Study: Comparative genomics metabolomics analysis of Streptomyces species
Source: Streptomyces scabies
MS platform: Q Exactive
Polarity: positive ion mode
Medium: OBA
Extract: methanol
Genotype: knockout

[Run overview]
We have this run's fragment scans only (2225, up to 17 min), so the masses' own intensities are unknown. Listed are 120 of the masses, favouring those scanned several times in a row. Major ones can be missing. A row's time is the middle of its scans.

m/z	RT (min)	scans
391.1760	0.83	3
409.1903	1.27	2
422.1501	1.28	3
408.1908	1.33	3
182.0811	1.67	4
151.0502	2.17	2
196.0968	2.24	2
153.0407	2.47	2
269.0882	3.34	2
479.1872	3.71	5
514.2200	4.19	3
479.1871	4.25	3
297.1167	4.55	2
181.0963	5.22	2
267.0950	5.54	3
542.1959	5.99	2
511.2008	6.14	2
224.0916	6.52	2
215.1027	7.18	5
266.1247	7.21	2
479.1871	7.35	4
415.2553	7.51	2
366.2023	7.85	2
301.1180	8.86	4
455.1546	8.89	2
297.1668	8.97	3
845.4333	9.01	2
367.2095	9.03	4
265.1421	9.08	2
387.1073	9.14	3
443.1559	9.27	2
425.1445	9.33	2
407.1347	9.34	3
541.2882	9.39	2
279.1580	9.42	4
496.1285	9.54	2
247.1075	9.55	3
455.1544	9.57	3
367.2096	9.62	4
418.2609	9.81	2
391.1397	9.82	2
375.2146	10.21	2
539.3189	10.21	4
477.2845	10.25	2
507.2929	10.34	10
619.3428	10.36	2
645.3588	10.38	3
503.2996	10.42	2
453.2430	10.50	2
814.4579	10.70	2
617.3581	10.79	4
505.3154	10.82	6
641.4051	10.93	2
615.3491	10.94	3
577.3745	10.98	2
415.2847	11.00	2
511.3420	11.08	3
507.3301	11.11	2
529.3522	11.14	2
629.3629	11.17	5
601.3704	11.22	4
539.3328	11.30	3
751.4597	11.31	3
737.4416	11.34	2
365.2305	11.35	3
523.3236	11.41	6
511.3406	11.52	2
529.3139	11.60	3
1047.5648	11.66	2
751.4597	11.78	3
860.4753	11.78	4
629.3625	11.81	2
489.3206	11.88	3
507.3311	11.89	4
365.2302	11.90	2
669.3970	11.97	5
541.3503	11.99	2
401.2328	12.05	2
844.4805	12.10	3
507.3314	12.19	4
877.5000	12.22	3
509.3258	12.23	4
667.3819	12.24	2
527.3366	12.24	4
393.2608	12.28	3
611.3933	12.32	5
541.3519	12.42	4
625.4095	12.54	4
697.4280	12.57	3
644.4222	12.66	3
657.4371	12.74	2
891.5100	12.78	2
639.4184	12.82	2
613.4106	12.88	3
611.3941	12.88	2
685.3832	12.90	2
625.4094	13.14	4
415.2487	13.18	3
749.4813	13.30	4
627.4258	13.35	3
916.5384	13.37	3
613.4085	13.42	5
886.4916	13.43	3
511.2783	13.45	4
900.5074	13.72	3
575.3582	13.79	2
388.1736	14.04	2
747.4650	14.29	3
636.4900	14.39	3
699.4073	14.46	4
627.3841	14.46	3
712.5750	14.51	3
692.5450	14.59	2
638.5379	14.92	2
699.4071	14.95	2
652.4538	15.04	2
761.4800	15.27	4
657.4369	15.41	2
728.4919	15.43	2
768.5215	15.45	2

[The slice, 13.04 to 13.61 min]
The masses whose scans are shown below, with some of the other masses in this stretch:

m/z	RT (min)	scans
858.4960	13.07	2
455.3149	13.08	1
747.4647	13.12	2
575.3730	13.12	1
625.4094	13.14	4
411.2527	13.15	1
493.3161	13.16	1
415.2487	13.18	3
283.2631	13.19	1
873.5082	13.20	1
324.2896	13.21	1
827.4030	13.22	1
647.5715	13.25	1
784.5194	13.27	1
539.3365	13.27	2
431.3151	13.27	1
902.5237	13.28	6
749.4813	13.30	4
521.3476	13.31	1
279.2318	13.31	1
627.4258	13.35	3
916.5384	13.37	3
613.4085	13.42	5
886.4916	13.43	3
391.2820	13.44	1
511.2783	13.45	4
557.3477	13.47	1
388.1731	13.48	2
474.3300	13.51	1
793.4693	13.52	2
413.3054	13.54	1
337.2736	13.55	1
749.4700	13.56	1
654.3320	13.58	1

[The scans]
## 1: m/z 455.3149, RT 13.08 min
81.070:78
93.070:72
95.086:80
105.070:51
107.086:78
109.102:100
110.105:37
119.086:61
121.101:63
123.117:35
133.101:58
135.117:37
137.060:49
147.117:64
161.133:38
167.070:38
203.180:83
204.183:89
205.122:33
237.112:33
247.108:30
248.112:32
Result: Ion C29H43O4+, likely [M+H]+ of C29H42O4; structure open.
Annotated peaks:
- 237.112 = C13H17O4+
- 205.122 = C13H17O2+
- 203.180 = C15H23+
- 167.070 = C9H11O3+
- 161.133 = C12H17+
- 147.117 = C11H15+
- 137.060 = C8H9O2+
- 135.117 = C10H15+
- 133.101 = C10H13+
- 123.117 = C9H15+
- 121.101 = C9H13+
- 119.086 = C9H11+
- 109.102 = C8H13+
- 107.086 = C8H11+
- 105.070 = C8H9+
- 95.086 = C7H11+
- 93.070 = C7H9+
- 81.070 = C6H9+

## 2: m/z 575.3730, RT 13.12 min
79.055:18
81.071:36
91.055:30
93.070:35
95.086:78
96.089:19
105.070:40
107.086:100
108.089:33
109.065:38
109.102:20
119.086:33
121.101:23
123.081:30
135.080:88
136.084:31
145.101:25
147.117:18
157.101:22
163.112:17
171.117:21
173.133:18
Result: Ion formula probably C37H51O5+.
Annotated peaks:
- 173.133 = C13H17+
- 171.117 = C13H15+
- 163.112 = C11H15O+
- 157.101 = C12H13+
- 147.117 = C11H15+
- 145.101 = C11H13+
- 135.080 = C9H11O+
- 123.081 = C8H11O+
- 121.101 = C9H13+
- 119.086 = C9H11+
- 109.102 = C8H13+
- 109.065 = C7H9O+
- 107.086 = C8H11+
- 105.070 = C8H9+
- 95.086 = C7H11+
- 93.070 = C7H9+
- 91.055 = C7H7+
- 81.071 = C6H9+
- 79.055 = C6H7+

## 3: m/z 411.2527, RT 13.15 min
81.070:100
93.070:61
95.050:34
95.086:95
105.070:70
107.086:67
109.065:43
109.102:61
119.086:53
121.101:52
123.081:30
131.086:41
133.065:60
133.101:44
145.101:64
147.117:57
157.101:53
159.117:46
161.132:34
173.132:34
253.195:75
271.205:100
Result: Ion formula probably C26H35O4+.
Annotated peaks:
- 271.205 = C19H27O+ (C7H8O3 lost)
- 253.195 = C19H25+ (C7H10O4 lost)
- 173.132 = C13H17+
- 161.132 = C12H17+
- 159.117 = C12H15+
- 157.101 = C12H13+
- 147.117 = C11H15+
- 145.101 = C11H13+
- 133.101 = C10H13+
- 133.065 = C9H9O+
- 131.086 = C10H11+
- 123.081 = C8H11O+
- 121.101 = C9H13+
- 119.086 = C9H11+
- 109.102 = C8H13+
- 109.065 = C7H9O+
- 107.086 = C8H11+
- 105.070 = C8H9+
- 95.086 = C7H11+
- 95.050 = C6H7O+
- 93.070 = C7H9+
- 81.070 = C6H9+

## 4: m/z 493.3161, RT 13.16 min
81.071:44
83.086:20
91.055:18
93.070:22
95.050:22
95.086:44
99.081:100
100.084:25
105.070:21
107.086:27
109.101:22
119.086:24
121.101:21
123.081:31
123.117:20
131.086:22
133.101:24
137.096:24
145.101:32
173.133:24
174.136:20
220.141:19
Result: Ion formula probably C28H45O7+.
Annotated peaks:
- 173.133 = C13H17+
- 145.101 = C11H13+
- 137.096 = C9H13O+
- 133.101 = C10H13+
- 131.086 = C10H11+
- 123.117 = C9H15+
- 123.081 = C8H11O+
- 121.101 = C9H13+
- 119.086 = C9H11+
- 109.101 = C8H13+
- 107.086 = C8H11+
- 105.070 = C8H9+
- 99.081 = C6H11O+
- 95.086 = C7H11+
- 95.050 = C6H7O+
- 93.070 = C7H9+
- 91.055 = C7H7+
- 83.086 = C6H11+
- 81.071 = C6H9+

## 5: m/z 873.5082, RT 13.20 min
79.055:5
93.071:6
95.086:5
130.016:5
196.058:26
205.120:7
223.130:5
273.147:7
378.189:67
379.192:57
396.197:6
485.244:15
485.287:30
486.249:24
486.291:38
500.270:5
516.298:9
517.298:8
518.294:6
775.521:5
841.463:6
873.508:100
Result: Small ions: 95.086 C7H11+.

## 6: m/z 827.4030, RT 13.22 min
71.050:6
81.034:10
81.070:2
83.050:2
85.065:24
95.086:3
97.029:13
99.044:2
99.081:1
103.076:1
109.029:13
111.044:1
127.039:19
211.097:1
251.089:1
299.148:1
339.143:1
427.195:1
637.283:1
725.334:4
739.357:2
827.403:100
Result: Ion C39H64NaO17+, likely [M+Na]+ of C39H64O17; structure open. Class: Saccharolipids.
Annotated peaks:
- 827.403 = C39H64NaO17+ precursor
- 725.334 = C34H54NaO15+ (C5H10O2 lost)
- 339.143 = C15H24NaO7+
- 211.097 = C11H15O4+
- 127.039 = C6H7O3+
- 111.044 = C6H7O2+
- 109.029 = C6H5O2+
- 99.044 = C5H7O2+
- 97.029 = C5H5O2+
- 95.086 = C7H11+
- 85.065 = C5H9O+
- 83.050 = C5H7O+
- 81.070 = C6H9+
- 81.034 = C5H5O+
- 71.050 = C4H7O+

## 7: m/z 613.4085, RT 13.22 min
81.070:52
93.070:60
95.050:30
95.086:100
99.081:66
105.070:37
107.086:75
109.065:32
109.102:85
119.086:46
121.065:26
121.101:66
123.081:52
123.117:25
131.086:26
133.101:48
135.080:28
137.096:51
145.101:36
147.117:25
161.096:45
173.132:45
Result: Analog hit: carbenoxolone | CC1(C(=O)O)CCC2(C)CCC3(C)C(=CC(=O)C4C5(C)CCC(OC(=O)CCC(=O)O)C(C)(C)C5CCC43C)C2C1 | [M+H]+ | delta +42.0470 | +C3H6. (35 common, 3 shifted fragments) That gives C37H56O7 ([M+H]+). The link is tentative.
Annotated peaks:
- 173.132 = C13H17+
- 161.096 = C11H13O+
- 147.117 = C11H15+
- 145.101 = C11H13+
- 137.096 = C9H13O+
- 135.080 = C9H11O+
- 133.101 = C10H13+
- 131.086 = C10H11+
- 123.117 = C9H15+
- 123.081 = C8H11O+
- 121.101 = C9H13+
- 121.065 = C8H9O+
- 119.086 = C9H11+
- 109.102 = C8H13+
- 109.065 = C7H9O+
- 107.086 = C8H11+
- 105.070 = C8H9+
- 95.086 = C7H11+
- 95.050 = C6H7O+
- 93.070 = C7H9+
- 81.070 = C6H9+

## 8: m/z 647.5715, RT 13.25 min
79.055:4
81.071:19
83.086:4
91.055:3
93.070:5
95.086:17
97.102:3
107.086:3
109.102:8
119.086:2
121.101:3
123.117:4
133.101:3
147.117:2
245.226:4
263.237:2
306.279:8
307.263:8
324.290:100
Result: Composition C40H75N2O4+; not identified further.
Annotated peaks:
- 324.290 = C20H38NO2+
- 307.263 = C20H35O2+
- 306.279 = C20H36NO+
- 109.102 = C8H13+
- 95.086 = C7H11+
- 93.070 = C7H9+
- 83.086 = C6H11+
- 81.071 = C6H9+
- 79.055 = C6H7+

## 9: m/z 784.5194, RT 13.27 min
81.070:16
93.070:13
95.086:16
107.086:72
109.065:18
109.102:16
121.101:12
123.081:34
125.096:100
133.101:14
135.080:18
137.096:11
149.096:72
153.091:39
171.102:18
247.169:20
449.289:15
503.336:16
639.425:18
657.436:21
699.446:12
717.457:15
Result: [M+NH4]+ of C42H70O12; a weak lead is COC1CC(CC2CCC(C)C(C(C)C(=O)O)O2)OC2(OC(C)(C3CCC(C)(C4OC(C5OC(O)(COC(C)=O)C(C)CC5C)CC4C)O3)CC2C)C1C or something close to it.
Candidates for C42H70O12 [M+NH4]+, with the chance of each:
- COC1CC(CC2CCC(C)C(C(C)C(=O)O)O2)OC2(OC(C)(C3CCC(C)(C4OC(C5OC(O)(COC(C)=O)C(C)CC5C)CC4C)O3)CC2C)C1C, p=39%
- something else, p=61%
Annotated peaks:
- 717.457 = C41H65O10+
- 699.446 = C41H63O9+
- 657.436 = C39H61O8+
- 639.425 = C39H59O7+
- 503.336 = C30H47O6+
- 449.289 = C26H41O6+
- 247.169 = C16H23O2+
- 171.102 = C9H15O3+
- 153.091 = C9H13O2+
- 149.096 = C10H13O+
- 137.096 = C9H13O+
- 135.080 = C9H11O+
- 133.101 = C10H13+
- 125.096 = C8H13O+
- 123.081 = C8H11O+
- 121.101 = C9H13+
- 109.102 = C8H13+
- 109.065 = C7H9O+
- 107.086 = C8H11+
- 95.086 = C7H11+
- 93.070 = C7H9+
- 81.070 = C6H9+

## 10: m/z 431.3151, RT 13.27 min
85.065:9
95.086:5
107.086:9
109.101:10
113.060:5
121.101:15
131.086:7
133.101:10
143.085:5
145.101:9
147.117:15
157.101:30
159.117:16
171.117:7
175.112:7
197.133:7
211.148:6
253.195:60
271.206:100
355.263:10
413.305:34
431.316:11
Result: Composition C27H43O4+; not identified further. Class: Steroids and steroid derivatives.
Annotated peaks:
- 431.316 = C27H43O4+ precursor
- 413.305 = C27H41O3+ (H2O lost)
- 355.263 = C24H35O2+ (C3H8O2 lost)
- 271.206 = C19H27O+ (C8H16O3 lost)
- 253.195 = C19H25+ (C8H18O4 lost)
- 211.148 = C16H19+
- 197.133 = C15H17+
- 175.112 = C12H15O+
- 171.117 = C13H15+
- 159.117 = C12H15+
- 157.101 = C12H13+
- 147.117 = C11H15+
- 145.101 = C11H13+
- 143.085 = C11H11+
- 133.101 = C10H13+
- 131.086 = C10H11+
- 121.101 = C9H13+
- 113.060 = C6H9O2+
- 109.101 = C8H13+
- 107.086 = C8H11+
- 95.086 = C7H11+
- 85.065 = C5H9O+

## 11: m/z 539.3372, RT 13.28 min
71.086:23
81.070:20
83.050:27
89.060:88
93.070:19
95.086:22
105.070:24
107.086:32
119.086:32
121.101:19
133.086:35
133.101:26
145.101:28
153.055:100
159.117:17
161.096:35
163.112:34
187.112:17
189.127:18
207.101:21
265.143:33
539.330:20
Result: Ion formula probably C33H47O6+. Another ion of the same compound would help confirm this.
Annotated peaks:
- 265.143 = C15H21O4+
- 207.101 = C12H15O3+
- 189.127 = C13H17O+
- 187.112 = C13H15O+
- 163.112 = C11H15O+
- 161.096 = C11H13O+
- 159.117 = C12H15+
- 153.055 = C8H9O3+
- 145.101 = C11H13+
- 133.101 = C10H13+
- 121.101 = C9H13+
- 119.086 = C9H11+
- 107.086 = C8H11+
- 105.070 = C8H9+
- 95.086 = C7H11+
- 93.070 = C7H9+
- 83.050 = C5H7O+
- 81.070 = C6H9+
- 71.086 = C5H11+

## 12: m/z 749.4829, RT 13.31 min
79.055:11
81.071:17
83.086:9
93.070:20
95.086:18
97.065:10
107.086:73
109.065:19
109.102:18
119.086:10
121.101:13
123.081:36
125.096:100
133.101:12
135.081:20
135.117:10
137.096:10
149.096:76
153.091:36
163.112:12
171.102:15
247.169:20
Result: Appears at about the same time as scan 9, and the two masses fit one molecule, C42H70O12, as [M+NH4]+ there and [M+H-H2O]+ here. The ion is then C42H69O11+.
Annotated peaks:
- 247.169 = C16H23O2+
- 171.102 = C9H15O3+
- 163.112 = C11H15O+
- 153.091 = C9H13O2+
- 149.096 = C10H13O+
- 137.096 = C9H13O+
- 135.117 = C10H15+
- 135.081 = C9H11O+
- 133.101 = C10H13+
- 125.096 = C8H13O+
- 123.081 = C8H11O+
- 121.101 = C9H13+
- 119.086 = C9H11+
- 109.102 = C8H13+
- 109.065 = C7H9O+
- 107.086 = C8H11+
- 97.065 = C6H9O+
- 95.086 = C7H11+
- 93.070 = C7H9+
- 83.086 = C6H11+
- 81.071 = C6H9+
- 79.055 = C6H7+

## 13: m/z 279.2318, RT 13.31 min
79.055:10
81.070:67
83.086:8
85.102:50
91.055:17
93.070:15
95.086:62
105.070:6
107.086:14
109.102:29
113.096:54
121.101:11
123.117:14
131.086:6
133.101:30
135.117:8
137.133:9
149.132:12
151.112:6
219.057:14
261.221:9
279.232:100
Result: Composition C18H31O2+; not identified further.
Annotated peaks:
- 279.232 = C18H31O2+ precursor
- 261.221 = C18H29O+ (H2O lost)
- 151.112 = C10H15O+ (C8H16O lost)
- 149.132 = C11H17+ (C7H14O2 lost)
- 137.133 = C10H17+ (C8H14O2 lost)
- 135.117 = C10H15+ (C8H16O2 lost)
- 133.101 = C10H13+ (C8H18O2 lost)
- 131.086 = C10H11+
- 123.117 = C9H15+ (C9H16O2 lost)
- 121.101 = C9H13+ (C9H18O2 lost)
- 113.096 = C7H13O+ (C11H18O lost)
- 109.102 = C8H13+ (C10H18O2 lost)
- 107.086 = C8H11+ (C10H20O2 lost)
- 105.070 = C8H9+ (C10H22O2 lost)
- 95.086 = C7H11+ (C11H20O2 lost)
- 93.070 = C7H9+ (C11H22O2 lost)
- 91.055 = C7H7+ (C11H24O2 lost)
- 85.102 = C6H13+ (C12H18O2 lost)
- 83.086 = C6H11+ (C12H20O2 lost)
- 81.070 = C6H9+ (C12H22O2 lost)
- 79.055 = C6H7+

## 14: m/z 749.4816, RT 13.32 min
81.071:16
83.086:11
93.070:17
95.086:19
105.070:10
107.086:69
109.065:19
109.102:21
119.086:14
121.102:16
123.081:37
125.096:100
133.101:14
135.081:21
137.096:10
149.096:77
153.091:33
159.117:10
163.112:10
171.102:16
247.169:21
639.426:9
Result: Comes out with scan 9, and together they fit one molecule, C42H70O12, as [M+NH4]+ there and [M+H-H2O]+ here. The ion is then C42H69O11+.
Annotated peaks:
- 639.426 = C39H59O7+
- 247.169 = C16H23O2+
- 171.102 = C9H15O3+
- 163.112 = C11H15O+
- 159.117 = C12H15+
- 153.091 = C9H13O2+
- 149.096 = C10H13O+
- 137.096 = C9H13O+
- 135.081 = C9H11O+
- 133.101 = C10H13+
- 125.096 = C8H13O+
- 123.081 = C8H11O+
- 121.102 = C9H13+
- 119.086 = C9H11+
- 109.102 = C8H13+
- 109.065 = C7H9O+
- 107.086 = C8H11+
- 105.070 = C8H9+
- 95.086 = C7H11+
- 93.070 = C7H9+
- 83.086 = C6H11+
- 81.071 = C6H9+

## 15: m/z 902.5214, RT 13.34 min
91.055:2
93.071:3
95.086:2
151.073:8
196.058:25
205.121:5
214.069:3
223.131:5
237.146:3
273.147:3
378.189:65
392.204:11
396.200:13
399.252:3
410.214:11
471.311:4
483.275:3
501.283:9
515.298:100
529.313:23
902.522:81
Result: Ion C47H77NNaO14+, likely [M+Na]+ of C47H77NO14; structure open.
Annotated peaks:
- 902.522 = C47H77NNaO14+ precursor
- 529.313 = C29H46NaO7+
- 515.298 = C28H44NaO7+
- 501.283 = C27H42NaO7+
- 471.311 = C29H43O5+
- 410.214 = C19H33NNaO7+
- 396.200 = C18H31NNaO7+
- 392.204 = C19H31NNaO6+
- 378.189 = C18H29NNaO6+
- 223.131 = C11H20NaO3+
- 205.121 = C11H18NaO2+
- 196.058 = C7H11NNaO4+
- 151.073 = C7H12NaO2+

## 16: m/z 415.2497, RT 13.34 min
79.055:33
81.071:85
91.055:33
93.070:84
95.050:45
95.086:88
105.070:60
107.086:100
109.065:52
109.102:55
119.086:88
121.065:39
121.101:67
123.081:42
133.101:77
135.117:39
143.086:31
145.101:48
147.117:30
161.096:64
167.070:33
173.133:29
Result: Composition C25H35O5+; not identified further.
Annotated peaks:
- 173.133 = C13H17+
- 167.070 = C9H11O3+
- 161.096 = C11H13O+
- 147.117 = C11H15+
- 145.101 = C11H13+
- 143.086 = C11H11+
- 135.117 = C10H15+
- 133.101 = C10H13+
- 123.081 = C8H11O+
- 121.101 = C9H13+
- 121.065 = C8H9O+
- 119.086 = C9H11+
- 109.102 = C8H13+
- 109.065 = C7H9O+
- 107.086 = C8H11+
- 105.070 = C8H9+
- 95.086 = C7H11+
- 95.050 = C6H7O+
- 93.070 = C7H9+
- 91.055 = C7H7+
- 81.071 = C6H9+
- 79.055 = C6H7+

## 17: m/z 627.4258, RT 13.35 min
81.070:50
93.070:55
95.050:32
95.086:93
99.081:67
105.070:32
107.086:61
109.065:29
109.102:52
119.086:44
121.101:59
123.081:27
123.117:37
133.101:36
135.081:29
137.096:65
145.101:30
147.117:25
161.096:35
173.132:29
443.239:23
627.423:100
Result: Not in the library, but it fragments like carbenoxolone (CC1(C(=O)O)CCC2(C)CCC3(C)C(=CC(=O)C4C5(C)CCC(OC(=O)CCC(=O)O)C(C)(C)C5CCC43C)C2C1) offset by +56.0626 = +C4H8. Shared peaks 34, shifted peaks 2. That gives C38H58O7 ([M+H]+). The formula is firmer than the structure.
Annotated peaks:
- 627.423 = C38H59O7+ precursor
- 173.132 = C13H17+
- 161.096 = C11H13O+
- 147.117 = C11H15+
- 145.101 = C11H13+
- 135.081 = C9H11O+
- 133.101 = C10H13+
- 123.117 = C9H15+
- 123.081 = C8H11O+
- 121.101 = C9H13+
- 119.086 = C9H11+
- 109.102 = C8H13+
- 109.065 = C7H9O+
- 107.086 = C8H11+
- 105.070 = C8H9+
- 95.086 = C7H11+
- 95.050 = C6H7O+
- 93.070 = C7H9+
- 81.070 = C6H9+

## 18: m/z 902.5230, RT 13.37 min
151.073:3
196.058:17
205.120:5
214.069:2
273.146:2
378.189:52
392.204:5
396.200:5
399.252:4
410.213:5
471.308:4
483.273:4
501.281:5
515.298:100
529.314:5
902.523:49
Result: Ion C47H77NNaO14+, likely [M+Na]+ of C47H77NO14; structure open.
Annotated peaks:
- 902.523 = C47H77NNaO14+ precursor
- 529.314 = C29H46NaO7+
- 515.298 = C28H44NaO7+
- 410.213 = C28H28NO2+
- 399.252 = C23H36NaO4+
- 396.200 = C18H31NNaO7+
- 392.204 = C19H31NNaO6+
- 378.189 = C18H29NNaO6+
- 205.120 = C11H18NaO2+
- 196.058 = C7H11NNaO4+

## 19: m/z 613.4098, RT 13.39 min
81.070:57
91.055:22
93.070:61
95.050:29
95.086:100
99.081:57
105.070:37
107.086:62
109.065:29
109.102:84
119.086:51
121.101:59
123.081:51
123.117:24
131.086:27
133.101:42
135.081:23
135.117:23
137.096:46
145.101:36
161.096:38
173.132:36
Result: Level 3: related to the [M+H]+ ion of carbenoxolone, CC1(C(=O)O)CCC2(C)CCC3(C)C(=CC(=O)C4C5(C)CCC(OC(=O)CCC(=O)O)C(C)(C)C5CCC43C)C2C1, with +C3H6 (+42.0470 Da). 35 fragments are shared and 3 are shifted. Formula C37H56O7, [M+H]+. The scaffold is a hypothesis.
Annotated peaks:
- 173.132 = C13H17+
- 161.096 = C11H13O+
- 145.101 = C11H13+
- 137.096 = C9H13O+
- 135.117 = C10H15+
- 135.081 = C9H11O+
- 133.101 = C10H13+
- 131.086 = C10H11+
- 123.117 = C9H15+
- 123.081 = C8H11O+
- 121.101 = C9H13+
- 119.086 = C9H11+
- 109.102 = C8H13+
- 109.065 = C7H9O+
- 107.086 = C8H11+
- 105.070 = C8H9+
- 95.086 = C7H11+
- 95.050 = C6H7O+
- 93.070 = C7H9+
- 91.055 = C7H7+
- 81.070 = C6H9+

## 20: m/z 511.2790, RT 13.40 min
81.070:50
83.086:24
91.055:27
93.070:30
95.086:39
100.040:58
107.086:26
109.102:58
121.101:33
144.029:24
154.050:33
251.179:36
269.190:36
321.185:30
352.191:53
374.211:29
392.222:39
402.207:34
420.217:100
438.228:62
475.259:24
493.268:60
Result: Ion C29H39N2O6+, likely [M+H]+ of C29H38N2O6; structure open.
Candidates for C29H38N2O6 [M+H]+, with the chance of each:
- Maltophilin, CCC1CC2CC3C4CC=CC(=O)NCCC(O)C5NC(=O)C(=C(O)C=CC4CC(=O)C3C2C1C)C5=O, p=10%
- something else, p=90%
Annotated peaks:
- 475.259 = C29H35N2O4+ (2 H2O lost)
- 438.228 = C26H32NO5+ (C3H7NO lost)
- 420.217 = C26H30NO4+ (C3H9NO2 lost)
- 402.207 = C26H28NO3+
- 392.222 = C25H30NO3+ (C4H9NO3 lost)
- 374.211 = C25H28NO2+ (C4H11NO4 lost)
- 352.191 = C22H26NO3+ (C7H13NO3 lost)
- 321.185 = C22H25O2+ (C7H14N2O4 lost)
- 269.190 = C19H25O+
- 251.179 = C19H23+
- 154.050 = C7H8NO3+
- 144.029 = C5H6NO4+
- 121.101 = C9H13+
- 109.102 = C8H13+
- 107.086 = C8H11+
- 100.040 = C4H6NO2+
- 95.086 = C7H11+
- 93.070 = C7H9+
- 91.055 = C7H7+
- 83.086 = C6H11+
- 81.070 = C6H9+

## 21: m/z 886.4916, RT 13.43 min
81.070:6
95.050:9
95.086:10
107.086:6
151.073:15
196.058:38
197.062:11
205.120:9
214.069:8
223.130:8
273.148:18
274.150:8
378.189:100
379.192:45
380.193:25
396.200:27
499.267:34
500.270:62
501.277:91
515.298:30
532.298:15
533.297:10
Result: Ion formula probably C46H73NNaO14+.
Candidates for C46H73NO14 [M+Na]+, with the chance of each:
- CC=CC1OC(O)(C(C)C(O)C(C)C2OC(=O)C(OC)=CC(C)=CC(C)C(O)C(CC)C(=O)C(C)CC(C)=CC=CC2OC)CC(OC2CC(O)C(OC(N)=O)C(C)O2)C1C (in silico), p=15%
- something else, p=85%
Annotated peaks:
- 533.297 = C26H45O11+
- 532.298 = C22H46NO13+
- 515.298 = C28H44NaO7+
- 500.270 = C21H42NO12+
- 499.267 = C27H40NaO7+
- 396.200 = C18H31NNaO7+
- 378.189 = C18H29NNaO6+
- 273.148 = C17H21O3+
- 223.130 = C11H20NaO3+
- 214.069 = C7H13NNaO5+
- 205.120 = C11H18NaO2+
- 196.058 = C7H11NNaO4+
- 151.073 = C7H12NaO2+
- 107.086 = C8H11+
- 95.086 = C7H11+
- 95.050 = C6H7O+
- 81.070 = C6H9+

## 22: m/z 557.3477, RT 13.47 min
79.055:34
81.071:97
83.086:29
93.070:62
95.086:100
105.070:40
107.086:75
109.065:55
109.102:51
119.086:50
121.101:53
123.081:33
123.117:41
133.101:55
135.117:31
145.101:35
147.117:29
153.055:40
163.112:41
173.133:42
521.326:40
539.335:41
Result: Ion C33H49O7+, likely [M+H]+ of C33H48O7; structure open.
Candidates for C33H48O7 [M+H]+, with the chance of each:
- Kazusamycin, CCC(C=CC1OC(=O)C=CC1C)=CC(C)CC=CC(C)=CC(CO)C(=O)C(C)C(O)C(C)CC(C)=CC(=O)O, p=10%
- something else, p=90%
Annotated peaks:
- 521.326 = C33H45O5+ (2 H2O lost)
- 173.133 = C13H17+
- 163.112 = C11H15O+
- 153.055 = C8H9O3+
- 147.117 = C11H15+
- 145.101 = C11H13+
- 135.117 = C10H15+
- 133.101 = C10H13+
- 123.117 = C9H15+
- 123.081 = C8H11O+
- 121.101 = C9H13+
- 119.086 = C9H11+
- 109.102 = C8H13+
- 109.065 = C7H9O+
- 107.086 = C8H11+
- 105.070 = C8H9+
- 95.086 = C7H11+
- 93.070 = C7H9+
- 83.086 = C6H11+
- 81.071 = C6H9+
- 79.055 = C6H7+

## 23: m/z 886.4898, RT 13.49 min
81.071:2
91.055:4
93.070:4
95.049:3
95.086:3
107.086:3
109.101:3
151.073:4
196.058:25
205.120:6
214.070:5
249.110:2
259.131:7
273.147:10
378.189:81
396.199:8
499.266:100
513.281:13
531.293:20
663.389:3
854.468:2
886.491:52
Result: Ion C46H73NNaO14+, likely [M+Na]+ of C46H73NO14; structure open. Class: Macrolides and analogues.
Candidates for C46H73NO14 [M+Na]+, with the chance of each:
- CC=CC1OC(O)(C(C)C(O)C(C)C2OC(=O)C(OC)=CC(C)=CC(C)C(O)C(CC)C(=O)C(C)CC(C)=CC=CC2OC)CC(OC2CC(O)C(OC(N)=O)C(C)O2)C1C (in silico), p=16%
- something else, p=84%
Annotated peaks:
- 886.491 = C46H73NNaO14+ precursor
- 531.293 = C28H44NaO8+
- 499.266 = C27H40NaO7+
- 396.199 = C18H31NNaO7+
- 378.189 = C18H29NNaO6+
- 273.147 = C15H22NaO3+
- 259.131 = C14H20NaO3+
- 214.070 = C7H13NNaO5+
- 205.120 = C11H18NaO2+
- 196.058 = C7H11NNaO4+

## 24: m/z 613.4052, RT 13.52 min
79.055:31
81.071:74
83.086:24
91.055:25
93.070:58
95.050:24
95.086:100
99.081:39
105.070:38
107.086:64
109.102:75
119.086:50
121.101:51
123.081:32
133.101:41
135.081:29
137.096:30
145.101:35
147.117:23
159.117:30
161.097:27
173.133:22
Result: Small ions: 173.133 C13H17+, 159.117 C12H15+, 147.117 C11H15+, 145.101 C11H13+, 137.096 C9H13O+, 135.081 C9H11O+, 133.101 C10H13+, 123.081 C8H11O+, 121.101 C9H13+, 119.086 C9H11+, 109.102 C8H13+, 107.086 C8H11+, 105.070 C8H9+, 99.081 C6H11O+, 95.086 C7H11+, 95.050 C6H7O+, 93.070 C7H9+, 91.055 C7H7+, 79.055 C6H7+. Often a marker: 91.055 (benzyl or tropylium); isomers are possible.

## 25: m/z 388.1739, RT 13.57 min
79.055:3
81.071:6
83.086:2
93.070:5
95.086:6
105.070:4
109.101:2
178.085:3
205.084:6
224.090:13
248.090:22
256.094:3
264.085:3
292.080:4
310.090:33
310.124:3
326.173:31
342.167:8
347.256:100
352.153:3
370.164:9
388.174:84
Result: Ion formula probably C19H27NNaO6+. This scan alone may not settle the call.

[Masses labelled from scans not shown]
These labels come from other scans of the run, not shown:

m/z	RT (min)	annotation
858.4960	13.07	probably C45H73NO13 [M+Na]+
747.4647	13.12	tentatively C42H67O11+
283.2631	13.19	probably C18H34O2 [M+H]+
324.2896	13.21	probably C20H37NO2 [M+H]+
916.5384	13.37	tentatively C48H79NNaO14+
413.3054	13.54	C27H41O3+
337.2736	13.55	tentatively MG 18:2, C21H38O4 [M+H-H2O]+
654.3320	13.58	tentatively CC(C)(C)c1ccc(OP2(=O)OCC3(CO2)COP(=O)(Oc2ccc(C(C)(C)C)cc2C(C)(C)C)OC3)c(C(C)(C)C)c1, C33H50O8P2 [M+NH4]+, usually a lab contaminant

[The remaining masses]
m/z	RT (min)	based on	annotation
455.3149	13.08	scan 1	probably C29H42O4 [M+H]+
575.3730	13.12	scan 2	tentatively C37H51O5+
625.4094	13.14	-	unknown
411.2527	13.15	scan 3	tentatively C26H35O4+
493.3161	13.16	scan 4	tentatively C28H45O7+
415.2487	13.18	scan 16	C25H35O5+
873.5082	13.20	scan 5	unknown
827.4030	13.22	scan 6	probably C39H64O17 [M+Na]+
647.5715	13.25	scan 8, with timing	probably [2M+H]+ of the molecule that gives 324.2896 (C20H37NO2)
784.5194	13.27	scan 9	tentatively COC1CC(CC2CCC(C)C(C(C)C(=O)O)O2)OC2(OC(C)(C3CCC(C)(C4OC(C5OC(O)(COC(C)=O)C(C)CC5C)CC4C)O3)CC2C)C1C or an isomer, C42H70O12 [M+NH4]+
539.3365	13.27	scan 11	tentatively C33H47O6+
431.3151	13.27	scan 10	C27H43O4+
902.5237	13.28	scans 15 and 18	probably C47H77NO14 [M+Na]+
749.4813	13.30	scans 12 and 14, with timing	probably [M+H-H2O]+ of the molecule that gives 784.5194 (C42H70O12)
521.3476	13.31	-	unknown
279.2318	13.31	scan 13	C18H31O2+
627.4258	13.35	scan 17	probably C38H58O7 [M+H]+
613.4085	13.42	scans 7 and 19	probably C37H56O7 [M+H]+
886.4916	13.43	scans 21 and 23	probably C46H73NO14 [M+Na]+
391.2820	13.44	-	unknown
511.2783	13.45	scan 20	probably C29H38N2O6 [M+H]+
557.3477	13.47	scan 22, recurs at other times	probably C33H48O7 [M+H]+ (perhaps background, or a peak's tail)
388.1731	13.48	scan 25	tentatively C19H27NNaO6+
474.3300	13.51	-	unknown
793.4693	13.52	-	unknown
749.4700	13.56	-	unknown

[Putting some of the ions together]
- At 13.21 min, 2 masses probably come from one molecule, C20H37NO2: 324.2896 [M+H]+ and 647.5715 [2M+H]+.
- At 13.27 min, 2 masses probably come from one molecule, tentatively COC1CC(CC2CCC(C)C(C(C)C(=O)O)O2)OC2(OC(C)(C3CCC(C)(C4OC(C5OC(O)(COC(C)=O)C(C)CC5C)CC4C)O3)CC2C)C1C or an isomer (C42H70O12): 784.5194 [M+NH4]+ and 749.4813 [M+H-H2O]+.